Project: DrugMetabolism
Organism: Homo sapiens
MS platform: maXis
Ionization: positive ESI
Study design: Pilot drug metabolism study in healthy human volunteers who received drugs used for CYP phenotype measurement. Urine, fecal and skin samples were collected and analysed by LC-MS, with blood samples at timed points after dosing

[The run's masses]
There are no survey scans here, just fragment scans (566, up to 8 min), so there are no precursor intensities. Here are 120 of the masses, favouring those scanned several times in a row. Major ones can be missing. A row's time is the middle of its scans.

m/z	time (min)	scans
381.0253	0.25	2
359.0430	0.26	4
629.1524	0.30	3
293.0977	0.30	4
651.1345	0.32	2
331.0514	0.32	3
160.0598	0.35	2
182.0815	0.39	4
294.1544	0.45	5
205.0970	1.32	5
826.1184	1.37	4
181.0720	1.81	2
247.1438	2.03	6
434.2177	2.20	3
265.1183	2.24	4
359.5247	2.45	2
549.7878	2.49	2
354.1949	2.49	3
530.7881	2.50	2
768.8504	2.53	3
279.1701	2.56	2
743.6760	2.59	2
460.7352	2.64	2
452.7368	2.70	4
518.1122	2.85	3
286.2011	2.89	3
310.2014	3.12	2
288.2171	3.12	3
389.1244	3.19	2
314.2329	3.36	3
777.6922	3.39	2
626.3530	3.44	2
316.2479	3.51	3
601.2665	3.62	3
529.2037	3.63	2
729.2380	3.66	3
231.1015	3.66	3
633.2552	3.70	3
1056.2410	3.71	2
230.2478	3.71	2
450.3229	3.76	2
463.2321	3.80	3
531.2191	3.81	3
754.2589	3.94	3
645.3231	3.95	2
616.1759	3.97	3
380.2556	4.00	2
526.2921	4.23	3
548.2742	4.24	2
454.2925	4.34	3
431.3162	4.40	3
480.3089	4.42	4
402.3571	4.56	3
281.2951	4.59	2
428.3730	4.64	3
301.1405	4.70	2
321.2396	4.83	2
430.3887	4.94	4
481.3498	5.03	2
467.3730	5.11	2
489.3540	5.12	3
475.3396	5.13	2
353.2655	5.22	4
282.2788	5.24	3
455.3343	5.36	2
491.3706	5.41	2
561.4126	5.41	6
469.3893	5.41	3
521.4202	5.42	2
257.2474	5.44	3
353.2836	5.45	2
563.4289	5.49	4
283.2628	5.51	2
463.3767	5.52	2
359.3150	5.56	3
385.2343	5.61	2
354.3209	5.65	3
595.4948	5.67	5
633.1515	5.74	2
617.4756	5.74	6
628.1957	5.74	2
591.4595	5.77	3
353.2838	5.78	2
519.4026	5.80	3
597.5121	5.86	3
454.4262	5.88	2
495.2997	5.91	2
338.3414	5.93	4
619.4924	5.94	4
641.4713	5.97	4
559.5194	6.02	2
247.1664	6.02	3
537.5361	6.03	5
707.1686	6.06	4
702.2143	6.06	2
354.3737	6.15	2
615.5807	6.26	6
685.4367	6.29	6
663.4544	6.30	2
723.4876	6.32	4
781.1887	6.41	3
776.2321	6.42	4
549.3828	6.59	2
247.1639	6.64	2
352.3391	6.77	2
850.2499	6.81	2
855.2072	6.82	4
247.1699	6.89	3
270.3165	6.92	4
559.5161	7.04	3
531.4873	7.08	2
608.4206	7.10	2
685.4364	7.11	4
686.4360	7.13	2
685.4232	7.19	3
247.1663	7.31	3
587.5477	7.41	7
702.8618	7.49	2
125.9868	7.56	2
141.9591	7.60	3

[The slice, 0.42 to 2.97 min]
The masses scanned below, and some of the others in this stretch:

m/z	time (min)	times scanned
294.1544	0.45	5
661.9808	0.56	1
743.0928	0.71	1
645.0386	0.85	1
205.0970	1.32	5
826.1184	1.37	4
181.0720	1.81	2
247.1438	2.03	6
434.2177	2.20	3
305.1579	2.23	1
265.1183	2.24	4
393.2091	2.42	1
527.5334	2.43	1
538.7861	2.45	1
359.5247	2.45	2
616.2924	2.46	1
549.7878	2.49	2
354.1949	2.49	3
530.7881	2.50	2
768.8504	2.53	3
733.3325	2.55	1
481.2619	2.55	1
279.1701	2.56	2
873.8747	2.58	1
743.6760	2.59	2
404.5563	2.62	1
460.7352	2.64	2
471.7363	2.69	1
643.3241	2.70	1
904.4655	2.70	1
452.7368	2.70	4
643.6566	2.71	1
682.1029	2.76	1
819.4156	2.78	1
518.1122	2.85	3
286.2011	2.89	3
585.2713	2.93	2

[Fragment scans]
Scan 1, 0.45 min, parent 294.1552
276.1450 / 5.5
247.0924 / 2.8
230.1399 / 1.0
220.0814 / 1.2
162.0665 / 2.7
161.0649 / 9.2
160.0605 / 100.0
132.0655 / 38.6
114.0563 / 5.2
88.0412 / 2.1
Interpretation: Likely formula C12H23NO7 ([M+H]+, ion C12H24NO7+). Estimated probability 0.77. Likely class: Carboxylic acids and derivatives.
Peak formulas, by exact mass: 132.0655 = C5H10NO3+ loss of C7H14O4; 160.0605 = C6H10NO4+ loss of C6H14O3; 276.1450 = C12H22NO6+ loss of H2O

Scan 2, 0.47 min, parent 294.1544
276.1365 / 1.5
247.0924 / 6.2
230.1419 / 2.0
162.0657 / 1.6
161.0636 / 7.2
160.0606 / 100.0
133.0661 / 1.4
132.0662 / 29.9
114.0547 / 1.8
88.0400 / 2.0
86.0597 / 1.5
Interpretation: Likely formula C12H23NO7 ([M+H]+, ion C12H24NO7+). Estimated probability 0.77. Likely class: Carboxylic acids and derivatives.
Peak formulas, by exact mass: 132.0662 = C5H10NO3+ loss of C7H14O4; 160.0606 = C6H10NO4+ loss of C6H14O3

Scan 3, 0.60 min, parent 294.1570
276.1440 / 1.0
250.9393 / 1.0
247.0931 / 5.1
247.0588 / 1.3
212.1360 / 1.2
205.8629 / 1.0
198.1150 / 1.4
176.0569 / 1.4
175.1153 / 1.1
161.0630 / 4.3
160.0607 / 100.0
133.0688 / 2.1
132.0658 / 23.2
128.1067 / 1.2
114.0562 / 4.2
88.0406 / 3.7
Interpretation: Likely formula C12H23NO7 ([M+H]+, ion C12H24NO7+). Estimated probability 0.77. Likely class: Carboxylic acids and derivatives.
Peak formulas, by exact mass: 114.0562 = C5H8NO2+ loss of C7H16O5; 132.0658 = C5H10NO3+ loss of C7H14O4; 160.0607 = C6H10NO4+ loss of C6H14O3

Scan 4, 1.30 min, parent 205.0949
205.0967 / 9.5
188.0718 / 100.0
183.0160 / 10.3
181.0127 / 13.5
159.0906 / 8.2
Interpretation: Best ion formula, uncertain: C11H13N2O2+. This scan alone may not settle the call.

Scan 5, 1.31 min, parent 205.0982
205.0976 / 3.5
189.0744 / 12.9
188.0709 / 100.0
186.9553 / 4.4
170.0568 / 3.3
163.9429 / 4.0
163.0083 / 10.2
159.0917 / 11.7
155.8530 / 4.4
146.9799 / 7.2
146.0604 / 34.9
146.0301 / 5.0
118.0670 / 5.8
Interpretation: [M+H]+ of C11H12N2O2, probably Tryptophan, NC(Cc1c[nH]c2ccccc12)C(=O)O. This scan alone may not settle the call. Estimated probability 0.72.
Peak formulas, by exact mass: 146.0604 = C9H8NO+ loss of C2H5NO; 159.0917 = C10H11N2+ tryptophan immonium; 188.0709 = C11H10NO2+ loss of NH3; 205.0976 = C11H13N2O2+ precursor
Structure candidates for C11H12N2O2 [M+H]+, most likely first: Tryptophan, NC(Cc1c[nH]c2ccccc12)C(=O)O (0.72); something else (0.28)

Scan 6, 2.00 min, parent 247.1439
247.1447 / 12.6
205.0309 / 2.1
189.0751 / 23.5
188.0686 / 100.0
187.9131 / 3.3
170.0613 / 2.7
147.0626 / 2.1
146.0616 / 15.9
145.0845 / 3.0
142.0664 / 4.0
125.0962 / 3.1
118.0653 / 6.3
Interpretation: The ion is C14H19N2O2+. This scan alone may not settle the call. Estimated probability 0.98.
Peak formulas, by exact mass: 118.0653 = C8H8N+ loss of C6H11NO2; 188.0686 = C11H10NO2+ loss of C3H9N; 247.1447 = C14H19N2O2+ precursor

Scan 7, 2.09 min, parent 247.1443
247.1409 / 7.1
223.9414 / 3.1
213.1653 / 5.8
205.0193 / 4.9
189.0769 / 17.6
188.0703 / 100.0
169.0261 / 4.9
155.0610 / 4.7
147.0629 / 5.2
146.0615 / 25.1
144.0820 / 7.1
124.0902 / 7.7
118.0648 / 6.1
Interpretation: The ion is C14H19N2O2+. This scan alone may not settle the call. Estimated probability 0.98.
Peak formulas, by exact mass: 118.0648 = C8H8N+ loss of C6H11NO2; 188.0703 = C11H10NO2+ loss of C3H9N; 247.1409 = C14H19N2O2+ precursor

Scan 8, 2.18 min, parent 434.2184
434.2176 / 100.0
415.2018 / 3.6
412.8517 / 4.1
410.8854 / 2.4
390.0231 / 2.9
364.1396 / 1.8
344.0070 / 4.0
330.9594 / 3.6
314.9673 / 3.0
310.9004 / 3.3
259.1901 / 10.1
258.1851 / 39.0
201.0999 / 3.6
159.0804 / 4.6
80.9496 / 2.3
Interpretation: Best ion formula, uncertain: C23H32NO7+. Estimated probability 0.55.
Peak formulas, by exact mass: 159.0804 = C11H11O+; 258.1851 = C17H24NO+ loss of C6H8O6; 364.1396 = C18H22NO7+ loss of C5H10; 434.2176 = C23H32NO7+ precursor
Structure candidates for C23H31NO7 [M+H]+, most likely first: dextrorphan O-glucuronide, CN1CCC23CCCCC2C1Cc1ccc(OC2OC(C(=O)O)C(O)C(O)C2O)cc13 (0.39); something else (0.61)

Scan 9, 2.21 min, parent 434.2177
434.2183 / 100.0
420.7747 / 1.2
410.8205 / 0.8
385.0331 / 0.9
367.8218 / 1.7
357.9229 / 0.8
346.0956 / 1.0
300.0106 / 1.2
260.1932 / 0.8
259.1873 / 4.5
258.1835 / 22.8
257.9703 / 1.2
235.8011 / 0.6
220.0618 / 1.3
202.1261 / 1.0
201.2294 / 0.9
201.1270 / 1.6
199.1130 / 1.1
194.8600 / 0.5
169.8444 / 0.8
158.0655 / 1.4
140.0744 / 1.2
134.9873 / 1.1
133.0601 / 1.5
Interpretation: Best ion formula, uncertain: C23H32NO7+. This scan alone may not settle the call. Estimated probability 0.74.
Peak formulas, by exact mass: 201.1270 = C14H17O+; 220.0618 = C11H10NO4+; 258.1835 = C17H24NO+ loss of C6H8O6; 434.2183 = C23H32NO7+ precursor
Structure candidates for C23H31NO7 [M+H]+, most likely first: dextrorphan O-glucuronide, CN1CCC23CCCCC2C1Cc1ccc(OC2OC(C(=O)O)C(O)C(O)C2O)cc13 (0.24); CN1CCC23CCC1CC2CCc1ccc(OC2OC(C(=O)O)C(O)C(O)C2O)cc13 (0.03); something else (0.73)

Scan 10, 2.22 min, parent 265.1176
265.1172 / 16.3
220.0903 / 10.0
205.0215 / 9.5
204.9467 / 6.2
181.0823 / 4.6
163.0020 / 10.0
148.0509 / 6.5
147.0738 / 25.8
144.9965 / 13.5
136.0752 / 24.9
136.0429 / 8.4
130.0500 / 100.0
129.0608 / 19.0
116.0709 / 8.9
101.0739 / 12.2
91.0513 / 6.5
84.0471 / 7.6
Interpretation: [M+H]+ of C13H16N2O4, probably Phenylacetylglutamine, NC(=O)CCC(NC(=O)Cc1ccccc1)C(=O)O. Estimated probability 0.85. Likely class: Carboxylic acids and derivatives. This scan alone may not settle the call.
Peak formulas, by exact mass: 91.0513 = C2H7N2O2+ loss of C11H10O2; 116.0709 = C5H10NO2+ loss of C8H7NO2; 130.0500 = C5H8NO3+ from *C(CCC(N)=O)C(=O)O; 136.0752 = C8H10NO+ from *NC(=O)Cc1ccccc1; 265.1172 = C13H17N2O4+ precursor
Structure candidates for C13H16N2O4 [M+H]+, most likely first: Phenylacetylglutamine, NC(=O)CCC(NC(=O)Cc1ccccc1)C(=O)O (0.85); something else (0.15)

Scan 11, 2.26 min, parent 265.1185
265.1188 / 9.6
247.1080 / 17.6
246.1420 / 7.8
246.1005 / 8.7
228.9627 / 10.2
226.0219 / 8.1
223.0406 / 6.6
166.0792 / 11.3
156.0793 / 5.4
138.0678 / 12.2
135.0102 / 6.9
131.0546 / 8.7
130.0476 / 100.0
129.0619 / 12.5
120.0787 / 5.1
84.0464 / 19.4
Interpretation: Likely Phenylacetylglutamine, NC(=O)CCC(NC(=O)Cc1ccccc1)C(=O)O or a close isomer (C13H16N2O4, [M+H]+). Estimated probability 0.83. Likely class: Carboxylic acids and derivatives.
Peak formulas, by exact mass: 120.0787 = C8H10N+ loss of C5H7NO4; 130.0476 = C5H8NO3+ loss of C8H9NO; 156.0793 = C11H10N+ loss of C2H7NO4; 247.1080 = C13H15N2O3+ loss of H2O; 265.1188 = C13H17N2O4+ precursor
Structure candidates for C13H16N2O4 [M+H]+, most likely first: Phenylacetylglutamine, NC(=O)CCC(NC(=O)Cc1ccccc1)C(=O)O (0.33); something else (0.67)

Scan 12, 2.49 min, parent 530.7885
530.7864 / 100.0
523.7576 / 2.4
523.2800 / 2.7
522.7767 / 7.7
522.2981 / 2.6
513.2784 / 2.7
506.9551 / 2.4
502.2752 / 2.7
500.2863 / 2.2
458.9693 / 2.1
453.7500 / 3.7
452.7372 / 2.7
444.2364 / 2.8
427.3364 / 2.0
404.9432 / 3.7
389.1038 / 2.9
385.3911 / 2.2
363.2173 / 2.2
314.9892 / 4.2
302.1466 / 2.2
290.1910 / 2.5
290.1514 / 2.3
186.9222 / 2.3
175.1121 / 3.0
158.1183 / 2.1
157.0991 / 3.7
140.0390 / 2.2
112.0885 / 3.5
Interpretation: Precursor loses C6H6 to 452.7372. Small ions: 158.1183 C8H16NO2+. No confident formula. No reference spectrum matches.

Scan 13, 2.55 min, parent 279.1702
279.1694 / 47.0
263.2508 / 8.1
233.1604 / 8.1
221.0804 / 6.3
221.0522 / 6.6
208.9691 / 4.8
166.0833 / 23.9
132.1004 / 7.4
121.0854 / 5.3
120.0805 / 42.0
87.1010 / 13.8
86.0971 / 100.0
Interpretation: Likely H-Ile-Phe, CCC(C)C(N)C(=O)NC(Cc1ccccc1)C(=O)O or a close isomer (C15H22N2O3, [M+H]+). Estimated probability 0.72.
Peak formulas, by exact mass: 86.0971 = C5H12N+ loss of C10H11NO3; 120.0805 = C8H10N+ loss of C7H13NO3; 132.1004 = C6H14NO2+ loss of C9H9NO; 279.1694 = C15H23N2O3+ precursor
Structure candidates for C15H22N2O3 [M+H]+, most likely first: H-Ile-Phe, CCC(C)C(N)C(=O)NC(Cc1ccccc1)C(=O)O (0.35); H-Leu-Phe-OH, CC(C)CC(N)C(=O)NC(Cc1ccccc1)C(=O)O (0.22); something else (0.43)

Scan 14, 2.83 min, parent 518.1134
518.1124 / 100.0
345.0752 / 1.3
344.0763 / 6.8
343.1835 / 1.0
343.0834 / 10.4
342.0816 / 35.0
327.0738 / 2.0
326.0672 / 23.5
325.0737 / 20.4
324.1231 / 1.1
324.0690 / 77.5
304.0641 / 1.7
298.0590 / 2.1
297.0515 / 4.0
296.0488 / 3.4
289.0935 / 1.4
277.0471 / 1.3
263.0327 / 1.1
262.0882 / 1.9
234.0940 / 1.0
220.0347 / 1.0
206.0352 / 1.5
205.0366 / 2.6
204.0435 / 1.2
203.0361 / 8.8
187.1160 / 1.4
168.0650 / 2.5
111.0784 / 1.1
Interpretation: Tentatively 1-hydroxymidazolam beta-glucuronide, O=C(O)C1OC(OCc2ncc3n2-c2ccc(Cl)cc2C(c2ccccc2F)=NC3)C(O)C(O)C1O or a related isomer (C24H21ClFN3O7, [M+H]+). Estimated probability 0.67.
Peak formulas, by exact mass: 324.0690 = C18H12ClFN3+ loss of C6H10O7; 518.1124 = C24H22ClFN3O7+ precursor

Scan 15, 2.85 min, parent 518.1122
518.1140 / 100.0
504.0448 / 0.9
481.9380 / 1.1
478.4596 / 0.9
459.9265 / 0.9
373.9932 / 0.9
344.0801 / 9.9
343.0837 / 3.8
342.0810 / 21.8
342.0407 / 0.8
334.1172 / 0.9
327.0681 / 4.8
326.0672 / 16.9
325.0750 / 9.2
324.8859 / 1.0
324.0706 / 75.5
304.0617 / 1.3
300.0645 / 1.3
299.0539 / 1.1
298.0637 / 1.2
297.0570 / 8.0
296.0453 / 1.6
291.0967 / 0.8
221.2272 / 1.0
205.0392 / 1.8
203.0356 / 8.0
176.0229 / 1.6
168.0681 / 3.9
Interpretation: The ion is C24H22ClFN3O7+.

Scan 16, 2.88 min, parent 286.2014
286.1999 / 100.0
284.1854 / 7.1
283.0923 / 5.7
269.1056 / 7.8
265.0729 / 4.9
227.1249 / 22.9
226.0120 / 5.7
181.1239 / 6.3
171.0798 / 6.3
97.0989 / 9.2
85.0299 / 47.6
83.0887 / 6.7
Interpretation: The ion is C15H28NO4+.

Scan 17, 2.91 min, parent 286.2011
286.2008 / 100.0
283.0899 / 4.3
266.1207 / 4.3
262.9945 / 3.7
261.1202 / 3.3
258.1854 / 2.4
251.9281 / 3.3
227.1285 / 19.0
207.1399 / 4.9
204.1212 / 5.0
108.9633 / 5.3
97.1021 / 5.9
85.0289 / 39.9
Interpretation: The ion is C15H28NO4+. Estimated probability 0.94. Likely class: Fatty Acyls. This scan alone may not settle the call.
Peak formulas, by exact mass: 85.0289 = C4H5O2+; 97.1021 = C7H13+ loss of C8H15NO4; 204.1212 = C9H18NO4+ loss of C6H10; 227.1285 = C12H19O4+ loss of C3H9N; 286.2008 = C15H28NO4+ precursor

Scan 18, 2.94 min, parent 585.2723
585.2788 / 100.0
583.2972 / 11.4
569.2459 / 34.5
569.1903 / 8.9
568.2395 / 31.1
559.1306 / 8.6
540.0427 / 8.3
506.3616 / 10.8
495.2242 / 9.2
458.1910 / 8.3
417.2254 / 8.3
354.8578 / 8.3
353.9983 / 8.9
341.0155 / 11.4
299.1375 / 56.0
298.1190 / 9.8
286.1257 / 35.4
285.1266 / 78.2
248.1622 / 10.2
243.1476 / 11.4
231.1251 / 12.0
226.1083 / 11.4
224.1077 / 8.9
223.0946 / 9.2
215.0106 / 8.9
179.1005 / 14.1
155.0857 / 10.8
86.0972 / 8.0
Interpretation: Precursor loses NH3 to 568.2395. Small ions: 86.0972 C5H12N+. No confident formula. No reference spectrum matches.

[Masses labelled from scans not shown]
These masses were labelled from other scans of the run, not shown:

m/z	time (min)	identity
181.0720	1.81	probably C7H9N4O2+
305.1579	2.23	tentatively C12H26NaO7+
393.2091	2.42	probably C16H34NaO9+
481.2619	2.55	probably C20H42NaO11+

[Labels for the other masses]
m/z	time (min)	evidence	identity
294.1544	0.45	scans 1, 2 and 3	probably C12H23NO7 [M+H]+
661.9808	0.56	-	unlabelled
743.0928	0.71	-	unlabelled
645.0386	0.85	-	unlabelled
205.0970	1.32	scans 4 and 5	likely Tryptophan, C11H12N2O2 [M+H]+
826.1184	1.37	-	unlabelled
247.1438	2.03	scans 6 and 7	probably C14H19N2O2+
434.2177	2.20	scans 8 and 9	tentatively C23H32NO7+
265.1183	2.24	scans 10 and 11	likely Phenylacetylglutamine, C13H16N2O4 [M+H]+
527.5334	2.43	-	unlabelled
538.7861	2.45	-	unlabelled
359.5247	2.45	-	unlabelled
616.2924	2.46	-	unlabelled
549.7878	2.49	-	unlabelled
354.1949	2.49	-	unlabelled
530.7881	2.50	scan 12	unlabelled
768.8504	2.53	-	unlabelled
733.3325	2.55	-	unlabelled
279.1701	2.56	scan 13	likely H-Ile-Phe or an isomer, C15H22N2O3 [M+H]+
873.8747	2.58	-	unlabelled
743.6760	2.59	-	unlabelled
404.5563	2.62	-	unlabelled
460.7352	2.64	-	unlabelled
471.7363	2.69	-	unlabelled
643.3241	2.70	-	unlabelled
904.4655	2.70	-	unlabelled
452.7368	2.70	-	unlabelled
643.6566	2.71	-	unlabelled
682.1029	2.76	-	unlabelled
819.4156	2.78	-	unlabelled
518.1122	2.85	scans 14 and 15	tentatively 1-hydroxymidazolam beta-glucuronide or an isomer, C24H21ClFN3O7 [M+H]+
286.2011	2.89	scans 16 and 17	probably C15H28NO4+
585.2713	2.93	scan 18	unlabelled